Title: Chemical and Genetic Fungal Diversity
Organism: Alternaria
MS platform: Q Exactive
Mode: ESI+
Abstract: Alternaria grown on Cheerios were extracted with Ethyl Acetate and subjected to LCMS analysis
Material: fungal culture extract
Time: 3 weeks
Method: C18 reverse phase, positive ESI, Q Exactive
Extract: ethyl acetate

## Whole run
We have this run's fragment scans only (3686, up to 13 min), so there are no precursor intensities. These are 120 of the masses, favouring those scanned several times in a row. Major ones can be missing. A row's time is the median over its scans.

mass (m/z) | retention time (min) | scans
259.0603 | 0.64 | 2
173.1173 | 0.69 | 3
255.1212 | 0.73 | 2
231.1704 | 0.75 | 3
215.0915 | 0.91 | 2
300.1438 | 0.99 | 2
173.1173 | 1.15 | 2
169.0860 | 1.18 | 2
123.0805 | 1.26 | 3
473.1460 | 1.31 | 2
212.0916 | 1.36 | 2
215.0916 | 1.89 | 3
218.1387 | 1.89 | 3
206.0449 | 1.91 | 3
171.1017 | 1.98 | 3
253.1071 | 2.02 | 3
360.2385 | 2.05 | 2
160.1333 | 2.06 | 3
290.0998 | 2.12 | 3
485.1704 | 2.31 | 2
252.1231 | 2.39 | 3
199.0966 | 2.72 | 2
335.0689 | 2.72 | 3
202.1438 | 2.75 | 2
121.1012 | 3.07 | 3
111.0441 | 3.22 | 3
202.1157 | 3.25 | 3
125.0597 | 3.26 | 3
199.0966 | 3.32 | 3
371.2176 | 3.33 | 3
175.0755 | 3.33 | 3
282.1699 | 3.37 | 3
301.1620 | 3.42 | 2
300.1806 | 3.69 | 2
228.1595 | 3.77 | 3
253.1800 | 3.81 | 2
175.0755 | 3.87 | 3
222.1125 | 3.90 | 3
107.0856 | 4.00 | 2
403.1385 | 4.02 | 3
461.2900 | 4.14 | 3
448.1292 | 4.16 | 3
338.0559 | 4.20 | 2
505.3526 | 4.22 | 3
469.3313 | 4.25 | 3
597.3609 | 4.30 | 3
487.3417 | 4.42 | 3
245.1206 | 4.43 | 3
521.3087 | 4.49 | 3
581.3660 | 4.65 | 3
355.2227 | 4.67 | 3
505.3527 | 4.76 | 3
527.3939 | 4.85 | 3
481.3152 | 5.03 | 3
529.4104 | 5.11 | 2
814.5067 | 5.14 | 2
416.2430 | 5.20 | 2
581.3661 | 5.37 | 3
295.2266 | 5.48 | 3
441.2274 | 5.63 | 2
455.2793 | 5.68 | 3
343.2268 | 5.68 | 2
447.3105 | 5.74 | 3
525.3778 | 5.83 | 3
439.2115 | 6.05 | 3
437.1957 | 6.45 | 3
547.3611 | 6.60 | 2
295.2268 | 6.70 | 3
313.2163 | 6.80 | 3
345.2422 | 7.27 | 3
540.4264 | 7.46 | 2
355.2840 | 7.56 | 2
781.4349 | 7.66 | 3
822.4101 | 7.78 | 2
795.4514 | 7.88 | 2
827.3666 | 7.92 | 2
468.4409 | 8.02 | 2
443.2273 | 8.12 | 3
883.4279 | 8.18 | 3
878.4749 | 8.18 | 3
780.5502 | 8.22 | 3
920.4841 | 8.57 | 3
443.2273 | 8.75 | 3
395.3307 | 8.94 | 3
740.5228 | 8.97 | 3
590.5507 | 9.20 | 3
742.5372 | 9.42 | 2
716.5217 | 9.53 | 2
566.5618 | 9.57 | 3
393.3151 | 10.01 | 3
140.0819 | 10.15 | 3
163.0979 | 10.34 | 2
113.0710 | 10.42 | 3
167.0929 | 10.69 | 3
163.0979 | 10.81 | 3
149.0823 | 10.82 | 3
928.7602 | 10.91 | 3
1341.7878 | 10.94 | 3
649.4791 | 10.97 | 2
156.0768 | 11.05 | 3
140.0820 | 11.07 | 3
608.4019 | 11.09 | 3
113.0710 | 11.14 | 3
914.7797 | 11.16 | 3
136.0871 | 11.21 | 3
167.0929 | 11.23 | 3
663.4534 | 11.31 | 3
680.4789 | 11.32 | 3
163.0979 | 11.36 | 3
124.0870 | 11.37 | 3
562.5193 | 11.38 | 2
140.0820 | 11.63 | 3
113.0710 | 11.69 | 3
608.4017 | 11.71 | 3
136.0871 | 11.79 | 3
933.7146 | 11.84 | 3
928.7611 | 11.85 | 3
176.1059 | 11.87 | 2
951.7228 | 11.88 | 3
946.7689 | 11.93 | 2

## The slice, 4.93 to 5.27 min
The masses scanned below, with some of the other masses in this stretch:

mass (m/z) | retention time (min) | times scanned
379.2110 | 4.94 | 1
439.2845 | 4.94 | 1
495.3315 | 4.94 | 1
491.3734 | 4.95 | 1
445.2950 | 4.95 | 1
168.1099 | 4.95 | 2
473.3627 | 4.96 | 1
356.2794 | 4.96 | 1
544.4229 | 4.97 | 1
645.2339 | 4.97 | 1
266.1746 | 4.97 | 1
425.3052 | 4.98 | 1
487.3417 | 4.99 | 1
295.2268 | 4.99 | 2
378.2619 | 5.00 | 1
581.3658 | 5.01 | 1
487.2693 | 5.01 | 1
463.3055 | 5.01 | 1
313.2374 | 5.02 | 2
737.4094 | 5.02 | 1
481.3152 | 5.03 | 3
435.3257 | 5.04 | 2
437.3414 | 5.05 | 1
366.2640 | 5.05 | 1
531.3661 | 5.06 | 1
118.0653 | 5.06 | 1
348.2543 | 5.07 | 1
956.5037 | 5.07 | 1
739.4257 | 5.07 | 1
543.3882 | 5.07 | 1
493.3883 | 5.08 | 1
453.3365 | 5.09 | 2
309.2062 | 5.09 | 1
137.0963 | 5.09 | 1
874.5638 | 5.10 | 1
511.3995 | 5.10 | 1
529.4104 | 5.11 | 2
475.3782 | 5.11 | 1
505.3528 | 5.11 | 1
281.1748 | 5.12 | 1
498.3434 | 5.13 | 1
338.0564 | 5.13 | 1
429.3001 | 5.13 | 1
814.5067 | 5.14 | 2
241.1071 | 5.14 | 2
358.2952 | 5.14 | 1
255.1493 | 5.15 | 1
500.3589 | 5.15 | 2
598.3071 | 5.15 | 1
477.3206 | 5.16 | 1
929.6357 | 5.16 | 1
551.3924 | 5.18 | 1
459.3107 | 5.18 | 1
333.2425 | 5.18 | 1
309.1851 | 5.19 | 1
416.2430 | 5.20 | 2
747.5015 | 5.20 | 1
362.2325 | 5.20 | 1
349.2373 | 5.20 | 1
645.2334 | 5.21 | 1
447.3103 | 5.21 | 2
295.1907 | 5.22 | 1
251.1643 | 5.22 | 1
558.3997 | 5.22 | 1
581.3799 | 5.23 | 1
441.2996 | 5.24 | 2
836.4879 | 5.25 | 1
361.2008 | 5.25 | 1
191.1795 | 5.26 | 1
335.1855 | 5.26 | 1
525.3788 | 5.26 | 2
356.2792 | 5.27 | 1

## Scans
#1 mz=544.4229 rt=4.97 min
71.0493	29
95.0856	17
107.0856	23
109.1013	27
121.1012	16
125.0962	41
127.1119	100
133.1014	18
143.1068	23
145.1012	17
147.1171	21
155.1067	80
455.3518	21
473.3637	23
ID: Small ions: 155.1067 C9H15O2+, 147.1171 C11H15+, 145.1012 C11H13+, 143.1068 C8H15O2+, 133.1014 C10H13+, 127.1119 C8H15O+, 125.0962 C8H13O+, 109.1013 C8H13+, 107.0856 C8H11+, 95.0856 C7H11+, 71.0493 C4H7O+.

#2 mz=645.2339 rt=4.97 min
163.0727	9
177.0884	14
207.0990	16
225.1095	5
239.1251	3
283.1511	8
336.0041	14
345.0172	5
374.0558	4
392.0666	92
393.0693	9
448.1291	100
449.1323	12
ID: Best ion formula, uncertain: C33H39O13+. What was isolated is the M+2 isotope of that ion.

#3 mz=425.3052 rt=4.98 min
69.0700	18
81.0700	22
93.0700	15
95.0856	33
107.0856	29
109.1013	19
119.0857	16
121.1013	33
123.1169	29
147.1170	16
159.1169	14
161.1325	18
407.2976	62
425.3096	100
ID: Small ions: 161.1325 C12H17+, 159.1169 C12H15+, 147.1170 C11H15+, 123.1169 C9H15+, 119.0857 C9H11+, 109.1013 C8H13+, 107.0856 C8H11+, 95.0856 C7H11+, 93.0700 C7H9+, 81.0700 C6H9+, 69.0700 C5H9+.

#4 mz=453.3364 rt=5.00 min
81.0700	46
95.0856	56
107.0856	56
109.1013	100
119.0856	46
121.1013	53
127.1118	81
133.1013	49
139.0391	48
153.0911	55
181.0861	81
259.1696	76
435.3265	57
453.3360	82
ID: Composition C30H45O3+; not identified further. Estimated probability 1.00.
Peak assignments: 81.0700: C6H9+; 95.0856: C7H11+; 107.0856: C8H11+; 109.1013: C8H13+; 119.0856: C9H11+; 127.1118: C8H15O+; 133.1013: C10H13+; 139.0391: C7H7O3+; 153.0911: C9H13O2+; 181.0861: C10H13O3+; 259.1696: C17H23O2+; 435.3265: C30H43O2+ (H2O lost); 453.3360: C30H45O3+ (precursor)

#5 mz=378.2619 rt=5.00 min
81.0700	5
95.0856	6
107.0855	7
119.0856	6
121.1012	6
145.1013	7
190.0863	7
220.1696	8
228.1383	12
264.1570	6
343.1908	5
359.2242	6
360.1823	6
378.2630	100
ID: Best ion formula, uncertain: C20H37NNaO4+. This ion alone may not settle the call. Estimated probability 0.89.
Peak assignments: 81.0700: C6H9+; 95.0856: C7H11+; 107.0855: C8H11+; 119.0856: C9H11+; 145.1013: C11H13+; 220.1696: C14H22NO+; 264.1570: C13H23NNaO3+; 378.2630: C20H37NNaO4+ (precursor)

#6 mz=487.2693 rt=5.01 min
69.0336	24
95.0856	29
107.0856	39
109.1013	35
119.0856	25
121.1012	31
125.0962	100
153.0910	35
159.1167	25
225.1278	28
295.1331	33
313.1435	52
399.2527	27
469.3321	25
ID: Composition C28H39O7+; not identified further. Estimated probability 0.97.
Peak assignments: 69.0336: C4H5O+; 95.0856: C7H11+; 107.0856: C8H11+; 109.1013: C8H13+; 119.0856: C9H11+; 125.0962: C8H13O+; 153.0910: C9H13O2+; 159.1167: C12H15+; 225.1278: C16H17O+; 295.1331: C19H19O3+; 313.1435: C19H21O4+; 399.2527: C25H35O4+ (C3H4O3 lost)

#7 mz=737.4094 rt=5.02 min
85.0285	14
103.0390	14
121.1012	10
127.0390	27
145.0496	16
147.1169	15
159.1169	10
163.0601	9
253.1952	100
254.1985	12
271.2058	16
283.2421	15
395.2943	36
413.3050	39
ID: Composition C39H61O13+; not identified further. Estimated probability 0.98. Likely class: Steroids and steroid derivatives.
Peak assignments: 85.0285: C4H5O2+; 103.0390: C4H7O3+; 127.0390: C6H7O3+; 145.0496: C6H9O4+; 147.1169: C11H15+; 159.1169: C12H15+; 163.0601: C6H11O5+; 253.1952: C19H25+; 271.2058: C19H27O+; 283.2421: C21H31+; 395.2943: C27H39O2+; 413.3050: C27H41O3+

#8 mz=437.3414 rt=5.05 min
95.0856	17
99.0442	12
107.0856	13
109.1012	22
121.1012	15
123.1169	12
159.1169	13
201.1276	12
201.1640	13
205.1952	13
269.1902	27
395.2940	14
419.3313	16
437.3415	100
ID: Composition C30H45O2+; not identified further. Estimated probability 1.00.
Peak assignments: 95.0856: C7H11+; 99.0442: C5H7O2+; 107.0856: C8H11+; 109.1012: C8H13+; 123.1169: C9H15+; 159.1169: C12H15+; 201.1276: C14H17O+; 201.1640: C15H21+; 205.1952: C15H25+; 269.1902: C19H25O+; 395.2940: C27H39O2+ (C3H6 lost); 419.3313: C30H43O+ (H2O lost); 437.3415: C30H45O2+ (precursor)

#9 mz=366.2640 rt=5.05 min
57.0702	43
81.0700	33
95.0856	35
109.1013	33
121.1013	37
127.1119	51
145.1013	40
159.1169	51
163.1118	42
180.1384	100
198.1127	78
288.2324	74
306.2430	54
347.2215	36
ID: Composition C21H36NO4+; not identified further. Estimated probability 0.97.
Peak assignments: 57.0702: C4H9+; 81.0700: C6H9+; 95.0856: C7H11+; 109.1013: C8H13+; 127.1119: C8H15O+; 145.1013: C11H13+; 159.1169: C12H15+; 163.1118: C11H15O+; 180.1384: C11H18NO+; 198.1127: C10H16NO3+; 288.2324: C19H30NO+ (C2H6O3 lost); 306.2430: C19H32NO2+ (C2H4O2 lost)

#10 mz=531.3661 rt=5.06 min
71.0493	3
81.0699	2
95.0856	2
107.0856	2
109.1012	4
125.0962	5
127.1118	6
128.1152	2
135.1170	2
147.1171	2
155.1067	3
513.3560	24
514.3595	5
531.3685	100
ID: Ion C30H52NaO6+, likely [M+Na]+ of C30H52O6; structure open. Estimated probability 0.92.
Peak assignments: 71.0493: C4H7O+; 81.0699: C6H9+; 95.0856: C7H11+; 107.0856: C8H11+; 109.1012: C8H13+; 125.0962: C8H13O+; 127.1118: C8H15O+; 135.1170: C10H15+; 147.1171: C11H15+; 155.1067: C9H15O2+; 513.3560: C30H50NaO5+ (H2O lost); 531.3685: C30H52NaO6+ (precursor)

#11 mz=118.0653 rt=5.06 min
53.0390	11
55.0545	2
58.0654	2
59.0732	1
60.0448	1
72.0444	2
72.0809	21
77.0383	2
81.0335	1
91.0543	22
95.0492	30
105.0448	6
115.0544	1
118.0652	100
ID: Best ion formula, uncertain: C8H8N+.

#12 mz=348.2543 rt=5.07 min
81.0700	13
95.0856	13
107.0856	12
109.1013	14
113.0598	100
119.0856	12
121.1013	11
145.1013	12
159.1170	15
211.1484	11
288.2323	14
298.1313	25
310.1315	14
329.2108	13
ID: Best ion formula, uncertain: C21H34NO3+. This ion alone may not settle the call. Estimated probability 0.73.
Peak assignments: 81.0700: C6H9+; 95.0856: C7H11+; 107.0856: C8H11+; 109.1013: C8H13+; 113.0598: C6H9O2+; 119.0856: C9H11+; 145.1013: C11H13+; 159.1170: C12H15+; 288.2323: C19H30NO+ (C2H4O2 lost)

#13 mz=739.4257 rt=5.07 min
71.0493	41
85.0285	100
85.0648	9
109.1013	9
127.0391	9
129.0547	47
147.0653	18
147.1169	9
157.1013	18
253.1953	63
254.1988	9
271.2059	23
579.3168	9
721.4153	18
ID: Tentatively CC1OC(OC2C(OC3CCC4(C)C(=CCC5C4CCC4(C)C5CC5OC6(CCC(CO)CO6)C(C)C54)C3)OC(CO)C(O)C2O)C(O)C(O)C1O or a related isomer (C39H62O13, [M+H]+). Estimated probability 0.52. Likely class: Steroids and steroid derivatives.
Peak assignments: 71.0493: C4H7O+; 85.0285: C4H5O2+; 85.0648: C5H9O+; 109.1013: C8H13+; 127.0391: C6H7O3+; 129.0547: C6H9O3+; 147.0653: C6H11O4+; 147.1169: C11H15+; 157.1013: C12H13+; 253.1953: C19H25+; 271.2059: C19H27O+; 579.3168: C31H47O10+; 721.4153: C39H61O12+ (H2O lost)

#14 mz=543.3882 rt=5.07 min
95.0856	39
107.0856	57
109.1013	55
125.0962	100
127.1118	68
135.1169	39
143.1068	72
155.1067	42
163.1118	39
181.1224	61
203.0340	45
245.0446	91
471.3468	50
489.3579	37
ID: Composition C30H55O8+; not identified further. This ion alone may not settle the call. Estimated probability 0.90.
Peak assignments: 95.0856: C7H11+; 107.0856: C8H11+; 109.1013: C8H13+; 125.0962: C8H13O+; 127.1118: C8H15O+; 135.1169: C10H15+; 143.1068: C8H15O2+; 155.1067: C9H15O2+; 163.1118: C11H15O+; 181.1224: C11H17O2+; 203.0340: C11H7O4+; 471.3468: C30H47O4+; 489.3579: C30H49O5+ (3 H2O lost)

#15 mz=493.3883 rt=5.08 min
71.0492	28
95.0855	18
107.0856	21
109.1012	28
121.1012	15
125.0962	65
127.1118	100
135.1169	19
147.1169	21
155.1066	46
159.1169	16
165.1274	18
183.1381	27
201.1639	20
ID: Ion C30H53O5+, likely [M+H]+ of C30H52O5; structure open. Estimated probability 0.73. Likely class: Prenol lipids.
Peak assignments: 71.0492: C4H7O+; 95.0855: C7H11+; 107.0856: C8H11+; 109.1012: C8H13+; 125.0962: C8H13O+; 127.1118: C8H15O+; 135.1169: C10H15+; 147.1169: C11H15+; 155.1066: C9H15O2+; 159.1169: C12H15+; 165.1274: C11H17O+; 183.1381: C11H19O2+; 201.1639: C15H21+

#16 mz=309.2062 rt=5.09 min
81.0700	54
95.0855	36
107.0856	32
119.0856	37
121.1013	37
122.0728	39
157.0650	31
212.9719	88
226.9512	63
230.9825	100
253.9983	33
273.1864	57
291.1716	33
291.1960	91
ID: Composition C18H29O4+; not identified further. Estimated probability 1.00.
Peak assignments: 81.0700: C6H9+; 95.0855: C7H11+; 107.0856: C8H11+; 119.0856: C9H11+; 122.0728: C8H10O+•; 157.0650: C11H9O+; 291.1960: C18H27O3+ (H2O lost)

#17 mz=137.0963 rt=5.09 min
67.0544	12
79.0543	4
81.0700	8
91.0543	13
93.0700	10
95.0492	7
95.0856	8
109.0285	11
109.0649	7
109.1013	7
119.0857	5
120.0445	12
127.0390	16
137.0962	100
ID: Composition C9H13O+; not identified further. Estimated probability 1.00.
Peak assignments: 67.0544: C5H7+ (C4H6O lost); 79.0543: C6H7+ (C3H6O lost); 81.0700: C6H9+ (C3H4O lost); 91.0543: C7H7+ (C2H6O lost); 93.0700: C7H9+ (C2H4O lost); 95.0492: C6H7O+ (C3H6 lost); 95.0856: C7H11+ (C2H2O lost); 109.0649: C7H9O+ (C2H4 lost); 109.1013: C8H13+ (CO lost); 119.0857: C9H11+ (H2O lost); 137.0962: C9H13O+ (precursor)

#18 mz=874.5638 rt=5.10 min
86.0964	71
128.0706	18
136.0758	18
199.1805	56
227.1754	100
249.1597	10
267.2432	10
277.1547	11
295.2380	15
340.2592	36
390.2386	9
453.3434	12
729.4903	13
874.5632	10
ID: Best ion formula, uncertain: C45H76N7O10+. Estimated probability 0.56.
Peak assignments: 86.0964: C5H12N+; 128.0706: C6H10NO2+; 136.0758: C8H10NO+; 199.1805: C11H23N2O+; 227.1754: C12H23N2O2+; 249.1597: C14H21N2O2+; 267.2432: C16H31N2O+; 277.1547: C15H21N2O3+; 295.2380: C17H31N2O2+; 340.2592: C18H34N3O3+; 390.2386: C21H32N3O4+; 729.4903: C39H65N6O7+; 874.5632: C45H76N7O10+ (precursor)

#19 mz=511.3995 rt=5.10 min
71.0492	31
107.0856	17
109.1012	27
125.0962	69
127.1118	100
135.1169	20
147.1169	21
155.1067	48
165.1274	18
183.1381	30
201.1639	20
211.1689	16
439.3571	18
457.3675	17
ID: Ion C30H55O6+, likely [M+H]+ of C30H54O6; structure open. Estimated probability 0.93. Likely class: Prenol lipids.
Peak assignments: 71.0492: C4H7O+; 107.0856: C8H11+; 109.1012: C8H13+; 125.0962: C8H13O+; 127.1118: C8H15O+; 135.1169: C10H15+; 147.1169: C11H15+; 155.1067: C9H15O2+; 165.1274: C11H17O+; 183.1381: C11H19O2+; 201.1639: C15H21+; 211.1689: C13H23O2+; 439.3571: C30H47O2+; 457.3675: C30H49O3+ (3 H2O lost)

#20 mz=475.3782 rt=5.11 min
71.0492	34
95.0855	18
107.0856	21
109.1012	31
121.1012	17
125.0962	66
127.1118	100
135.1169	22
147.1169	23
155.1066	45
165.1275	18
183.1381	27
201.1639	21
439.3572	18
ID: Comes out with scan 15, and the two masses fit one molecule, C30H52O5, as [M+H]+ there and [M+H-H2O]+ here. That would make the ion C30H51O4+.
Peak assignments: 71.0492: C4H7O+; 95.0855: C7H11+; 107.0856: C8H11+; 109.1012: C8H13+; 125.0962: C8H13O+; 127.1118: C8H15O+; 135.1169: C10H15+; 147.1169: C11H15+; 155.1066: C9H15O2+; 165.1275: C11H17O+; 183.1381: C11H19O2+; 201.1639: C15H21+; 439.3572: C30H47O2+ (2 H2O lost)

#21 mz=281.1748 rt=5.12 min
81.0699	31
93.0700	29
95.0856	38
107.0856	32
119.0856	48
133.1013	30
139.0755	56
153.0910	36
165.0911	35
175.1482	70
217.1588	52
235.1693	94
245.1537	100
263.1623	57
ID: Composition C16H25O4+; not identified further. Estimated probability 1.00.
Peak assignments: 81.0699: C6H9+; 93.0700: C7H9+; 95.0856: C7H11+; 107.0856: C8H11+; 119.0856: C9H11+; 133.1013: C10H13+; 139.0755: C8H11O2+; 153.0910: C9H13O2+; 165.0911: C10H13O2+; 175.1482: C13H19+; 217.1588: C15H21O+ (CH2O2 + H2O lost); 235.1693: C15H23O2+ (CH2O2 lost); 245.1537: C16H21O2+ (2 H2O lost)

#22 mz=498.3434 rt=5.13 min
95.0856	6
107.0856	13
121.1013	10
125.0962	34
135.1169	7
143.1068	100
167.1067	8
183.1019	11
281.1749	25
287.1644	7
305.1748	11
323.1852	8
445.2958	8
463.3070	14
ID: Ion C27H48NO7+, likely [M+NH4]+ of C27H44O7; structure open. Estimated probability 0.93. Likely class: Prenol lipids.
Peak assignments: 95.0856: C7H11+; 107.0856: C8H11+; 125.0962: C8H13O+; 135.1169: C10H15+; 143.1068: C8H15O2+; 167.1067: C10H15O2+; 183.1019: C10H15O3+; 281.1749: C16H25O4+; 323.1852: C18H27O5+; 445.2958: C27H41O5+ (2 H2O + NH3 lost)

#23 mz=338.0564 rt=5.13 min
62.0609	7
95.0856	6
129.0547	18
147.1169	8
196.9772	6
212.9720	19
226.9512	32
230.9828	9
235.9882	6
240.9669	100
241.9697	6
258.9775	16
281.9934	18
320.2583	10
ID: Reads as inorganic or metal-containing ion. Estimated probability 0.80.

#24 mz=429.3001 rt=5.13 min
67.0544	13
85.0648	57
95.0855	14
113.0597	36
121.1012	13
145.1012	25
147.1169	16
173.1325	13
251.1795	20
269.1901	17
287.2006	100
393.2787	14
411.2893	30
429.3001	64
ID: Composition C27H41O4+; not identified further. Estimated probability 1.00.
Peak assignments: 67.0544: C5H7+; 85.0648: C5H9O+; 95.0855: C7H11+; 113.0597: C6H9O2+; 145.1012: C11H13+; 147.1169: C11H15+; 173.1325: C13H17+; 251.1795: C19H23+; 269.1901: C19H25O+; 287.2006: C19H27O2+; 393.2787: C27H37O2+ (2 H2O lost); 411.2893: C27H39O3+ (H2O lost); 429.3001: C27H41O4+ (precursor)

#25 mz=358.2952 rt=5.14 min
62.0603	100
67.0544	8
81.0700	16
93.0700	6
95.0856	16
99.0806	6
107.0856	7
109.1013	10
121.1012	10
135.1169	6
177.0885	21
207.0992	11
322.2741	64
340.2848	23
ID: Composition C20H40NO4+; not identified further. Estimated probability 0.99. Likely class: Organonitrogen compounds.
Peak assignments: 62.0603: C2H8NO+; 67.0544: C5H7+; 81.0700: C6H9+; 93.0700: C7H9+; 95.0856: C7H11+; 99.0806: C6H11O+; 107.0856: C8H11+; 109.1013: C8H13+; 135.1169: C10H15+; 322.2741: C20H36NO2+ (2 H2O lost); 340.2848: C20H38NO3+ (H2O lost)

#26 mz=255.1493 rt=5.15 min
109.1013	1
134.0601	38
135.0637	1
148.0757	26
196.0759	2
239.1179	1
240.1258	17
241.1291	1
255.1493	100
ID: [M+H]+ of C16H18N2O; best candidate, uncertain: N,N-dimethyl-4-[4-(methylamino)benzoyl]aniline, CNc1ccc(C(=O)c2ccc(N(C)C)cc2)cc1. Estimated probability 0.64. Likely class: Benzene and substituted derivatives.
Candidates for C16H18N2O [M+H]+, with the chance of each: N,N-dimethyl-4-[4-(methylamino)benzoyl]aniline, CNc1ccc(C(=O)c2ccc(N(C)C)cc2)cc1: 0.64; none of these: 0.36
Peak assignments: 134.0601: C8H8NO+; 148.0757: C9H10NO+; 196.0759: C13H10NO+ (C3H9N lost); 240.1258: C15H16N2O+•; 255.1493: C16H19N2O+ (precursor)

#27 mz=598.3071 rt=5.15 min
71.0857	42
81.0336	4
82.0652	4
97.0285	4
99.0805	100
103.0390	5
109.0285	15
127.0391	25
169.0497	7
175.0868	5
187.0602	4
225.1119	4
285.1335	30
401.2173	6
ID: Ion C26H48NO14+, likely [M+NH4]+ of C26H44O14; structure open. Estimated probability 0.98. Likely class: Saccharolipids.
Peak assignments: 71.0857: C5H11+; 81.0336: C5H5O+; 97.0285: C5H5O2+; 99.0805: C6H11O+; 103.0390: C4H7O3+; 109.0285: C6H5O2+; 127.0391: C6H7O3+; 169.0497: C8H9O4+; 225.1119: C12H17O4+; 285.1335: C14H21O6+; 401.2173: C20H33O8+

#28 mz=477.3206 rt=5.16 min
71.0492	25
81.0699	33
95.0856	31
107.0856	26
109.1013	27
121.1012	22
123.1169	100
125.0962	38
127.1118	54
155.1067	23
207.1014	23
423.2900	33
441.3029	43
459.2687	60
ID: Composition C28H45O6+; not identified further. Estimated probability 0.98.
Peak assignments: 71.0492: C4H7O+; 81.0699: C6H9+; 95.0856: C7H11+; 107.0856: C8H11+; 109.1013: C8H13+; 123.1169: C9H15+; 125.0962: C8H13O+; 127.1118: C8H15O+; 155.1067: C9H15O2+; 207.1014: C12H15O3+; 423.2900: C28H39O3+ (3 H2O lost)

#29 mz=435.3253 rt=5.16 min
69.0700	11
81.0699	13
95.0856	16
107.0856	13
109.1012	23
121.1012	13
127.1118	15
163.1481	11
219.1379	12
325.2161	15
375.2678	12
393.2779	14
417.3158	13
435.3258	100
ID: Composition C30H43O2+; not identified further. Estimated probability 0.96.
Peak assignments: 69.0700: C5H9+; 81.0699: C6H9+; 95.0856: C7H11+; 107.0856: C8H11+; 109.1012: C8H13+; 127.1118: C8H15O+; 163.1481: C12H19+; 219.1379: C14H19O2+; 325.2161: C22H29O2+; 375.2678: C27H35O+ (C3H8O lost); 393.2779: C27H37O2+ (C3H6 lost); 417.3158: C30H41O+ (H2O lost); 435.3258: C30H43O2+ (precursor)

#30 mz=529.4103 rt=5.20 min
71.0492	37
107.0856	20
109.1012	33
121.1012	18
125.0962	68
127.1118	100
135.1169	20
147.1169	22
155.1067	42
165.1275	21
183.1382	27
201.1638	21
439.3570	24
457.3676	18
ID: Ion C30H57O7+, likely [M+H]+ of C30H56O7; structure open. Estimated probability 0.77. Likely class: Prenol lipids.
Peak assignments: 71.0492: C4H7O+; 107.0856: C8H11+; 109.1012: C8H13+; 125.0962: C8H13O+; 127.1118: C8H15O+; 135.1169: C10H15+; 147.1169: C11H15+; 155.1067: C9H15O2+; 165.1275: C11H17O+; 183.1382: C11H19O2+; 201.1638: C15H21+; 439.3570: C30H47O2+; 457.3676: C30H49O3+

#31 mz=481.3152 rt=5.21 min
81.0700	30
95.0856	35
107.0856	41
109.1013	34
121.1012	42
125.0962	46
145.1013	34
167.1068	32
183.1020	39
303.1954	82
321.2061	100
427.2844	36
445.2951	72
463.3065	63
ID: Composition C27H45O7+; not identified further. Estimated probability 1.00.
Peak assignments: 81.0700: C6H9+; 95.0856: C7H11+; 107.0856: C8H11+; 109.1013: C8H13+; 125.0962: C8H13O+; 145.1013: C11H13+; 167.1068: C10H15O2+; 183.1020: C10H15O3+; 303.1954: C19H27O3+; 321.2061: C19H29O4+; 427.2844: C27H39O4+ (3 H2O lost); 445.2951: C27H41O5+ (2 H2O lost); 463.3065: C27H43O6+ (H2O lost)

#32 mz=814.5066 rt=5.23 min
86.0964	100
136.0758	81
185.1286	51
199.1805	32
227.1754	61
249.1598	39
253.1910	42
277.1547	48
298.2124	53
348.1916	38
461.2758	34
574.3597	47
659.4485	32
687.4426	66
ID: Small ions: 136.0758 C8H10NO+, 86.0964 C5H12N+.

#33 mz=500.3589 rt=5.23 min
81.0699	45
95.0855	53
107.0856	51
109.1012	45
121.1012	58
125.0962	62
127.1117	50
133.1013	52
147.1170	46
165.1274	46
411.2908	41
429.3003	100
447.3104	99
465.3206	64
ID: Best ion formula, uncertain: C27H50NO7+. Estimated probability 0.59.
Peak assignments: 81.0699: C6H9+; 95.0855: C7H11+; 107.0856: C8H11+; 109.1012: C8H13+; 125.0962: C8H13O+; 127.1117: C8H15O+; 133.1013: C10H13+; 147.1170: C11H15+; 165.1274: C11H17O+; 411.2908: C27H39O3+; 429.3003: C27H41O4+; 447.3104: C27H43O5+ (2 H2O + NH3 lost); 465.3206: C27H45O6+ (H2O + NH3 lost)

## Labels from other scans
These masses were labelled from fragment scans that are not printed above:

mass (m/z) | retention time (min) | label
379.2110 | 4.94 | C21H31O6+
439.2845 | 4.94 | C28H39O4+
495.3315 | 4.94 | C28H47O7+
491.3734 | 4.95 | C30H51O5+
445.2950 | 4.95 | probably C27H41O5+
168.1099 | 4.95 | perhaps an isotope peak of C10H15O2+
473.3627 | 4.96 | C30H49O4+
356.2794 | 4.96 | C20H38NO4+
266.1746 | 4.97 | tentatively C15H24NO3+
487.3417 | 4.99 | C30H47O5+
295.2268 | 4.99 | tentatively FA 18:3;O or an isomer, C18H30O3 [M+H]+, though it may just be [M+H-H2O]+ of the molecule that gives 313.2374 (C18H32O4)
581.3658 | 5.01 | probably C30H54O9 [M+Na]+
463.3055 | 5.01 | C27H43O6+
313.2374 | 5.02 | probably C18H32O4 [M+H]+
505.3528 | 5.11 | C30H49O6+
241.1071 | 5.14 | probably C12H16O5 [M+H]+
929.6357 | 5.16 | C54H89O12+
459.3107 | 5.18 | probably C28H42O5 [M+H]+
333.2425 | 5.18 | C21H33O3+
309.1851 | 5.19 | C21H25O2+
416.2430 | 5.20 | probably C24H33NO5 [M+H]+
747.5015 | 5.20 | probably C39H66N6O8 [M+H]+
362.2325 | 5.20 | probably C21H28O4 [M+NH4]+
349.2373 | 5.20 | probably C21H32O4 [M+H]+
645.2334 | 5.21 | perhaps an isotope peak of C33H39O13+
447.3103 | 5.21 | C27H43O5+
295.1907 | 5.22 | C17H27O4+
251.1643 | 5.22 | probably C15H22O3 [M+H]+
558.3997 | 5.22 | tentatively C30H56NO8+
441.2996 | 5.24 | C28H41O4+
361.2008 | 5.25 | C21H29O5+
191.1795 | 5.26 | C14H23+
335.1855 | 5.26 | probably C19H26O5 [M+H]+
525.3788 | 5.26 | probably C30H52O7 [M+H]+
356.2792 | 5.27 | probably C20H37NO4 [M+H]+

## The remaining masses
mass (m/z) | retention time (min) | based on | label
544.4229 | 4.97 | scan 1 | unknown
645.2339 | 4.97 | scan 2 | perhaps an isotope peak of C33H39O13+
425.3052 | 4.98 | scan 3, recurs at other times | unknown (perhaps background, or a peak's tail)
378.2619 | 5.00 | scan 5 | tentatively C20H37NNaO4+
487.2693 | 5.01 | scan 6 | C28H39O7+
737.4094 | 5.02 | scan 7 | C39H61O13+
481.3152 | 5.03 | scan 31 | C27H45O7+
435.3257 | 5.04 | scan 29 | C30H43O2+
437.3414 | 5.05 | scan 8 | C30H45O2+
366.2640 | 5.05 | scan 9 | C21H36NO4+
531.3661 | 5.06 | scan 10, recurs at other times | probably C30H52O6 [M+Na]+ (perhaps background, or a peak's tail)
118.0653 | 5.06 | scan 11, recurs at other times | tentatively C8H8N+ (perhaps background, or a peak's tail)
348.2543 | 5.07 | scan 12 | tentatively C21H34NO3+
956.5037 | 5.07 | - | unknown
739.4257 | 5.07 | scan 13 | tentatively CC1OC(OC2C(OC3CCC4(C)C(=CCC5C4CCC4(C)C5CC5OC6(CCC(CO)CO6)C(C)C54)C3)OC(CO)C(O)C2O)C(O)C(O)C1O or an isomer, C39H62O13 [M+H]+
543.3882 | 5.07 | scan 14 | probably C30H55O8+
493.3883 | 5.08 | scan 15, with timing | probably [M+H-2H2O]+ of the molecule that gives 529.4104 (C30H56O7)
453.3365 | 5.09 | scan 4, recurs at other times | C30H45O3+ (perhaps background, or a peak's tail)
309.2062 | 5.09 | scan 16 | C18H29O4+
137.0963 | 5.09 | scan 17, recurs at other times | C9H13O+ (perhaps background, or a peak's tail)
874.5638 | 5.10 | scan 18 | tentatively C45H76N7O10+
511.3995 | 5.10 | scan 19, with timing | probably [M+H-H2O]+ of the molecule that gives 529.4104 (C30H56O7)
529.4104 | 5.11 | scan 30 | probably C30H56O7 [M+H]+
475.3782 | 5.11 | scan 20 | C30H51O4+
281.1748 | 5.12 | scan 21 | C16H25O4+
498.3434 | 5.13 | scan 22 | probably C27H44O7 [M+NH4]+
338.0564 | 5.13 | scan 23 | probably an inorganic or metal-containing ion
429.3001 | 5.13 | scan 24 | C27H41O4+
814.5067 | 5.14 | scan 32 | unknown
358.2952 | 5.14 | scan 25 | C20H40NO4+
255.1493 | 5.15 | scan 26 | tentatively N,N-dimethyl-4-[4-(methylamino)benzoyl]aniline, C16H18N2O [M+H]+, usually a lab contaminant
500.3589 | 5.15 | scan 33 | tentatively C27H50NO7+
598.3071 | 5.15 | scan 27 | probably C26H44O14 [M+NH4]+
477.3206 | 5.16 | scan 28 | C28H45O6+
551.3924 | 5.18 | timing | probably [M+Na]+ of the molecule that gives 529.4104 (C30H56O7)
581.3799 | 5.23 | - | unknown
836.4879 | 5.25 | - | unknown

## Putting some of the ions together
- At 5.11 min, 4 masses probably come from one molecule, C30H56O7: 529.4104 [M+H]+, 551.3924 [M+Na]+, 511.3995 [M+H-H2O]+ and 493.3883 [M+H-2H2O]+.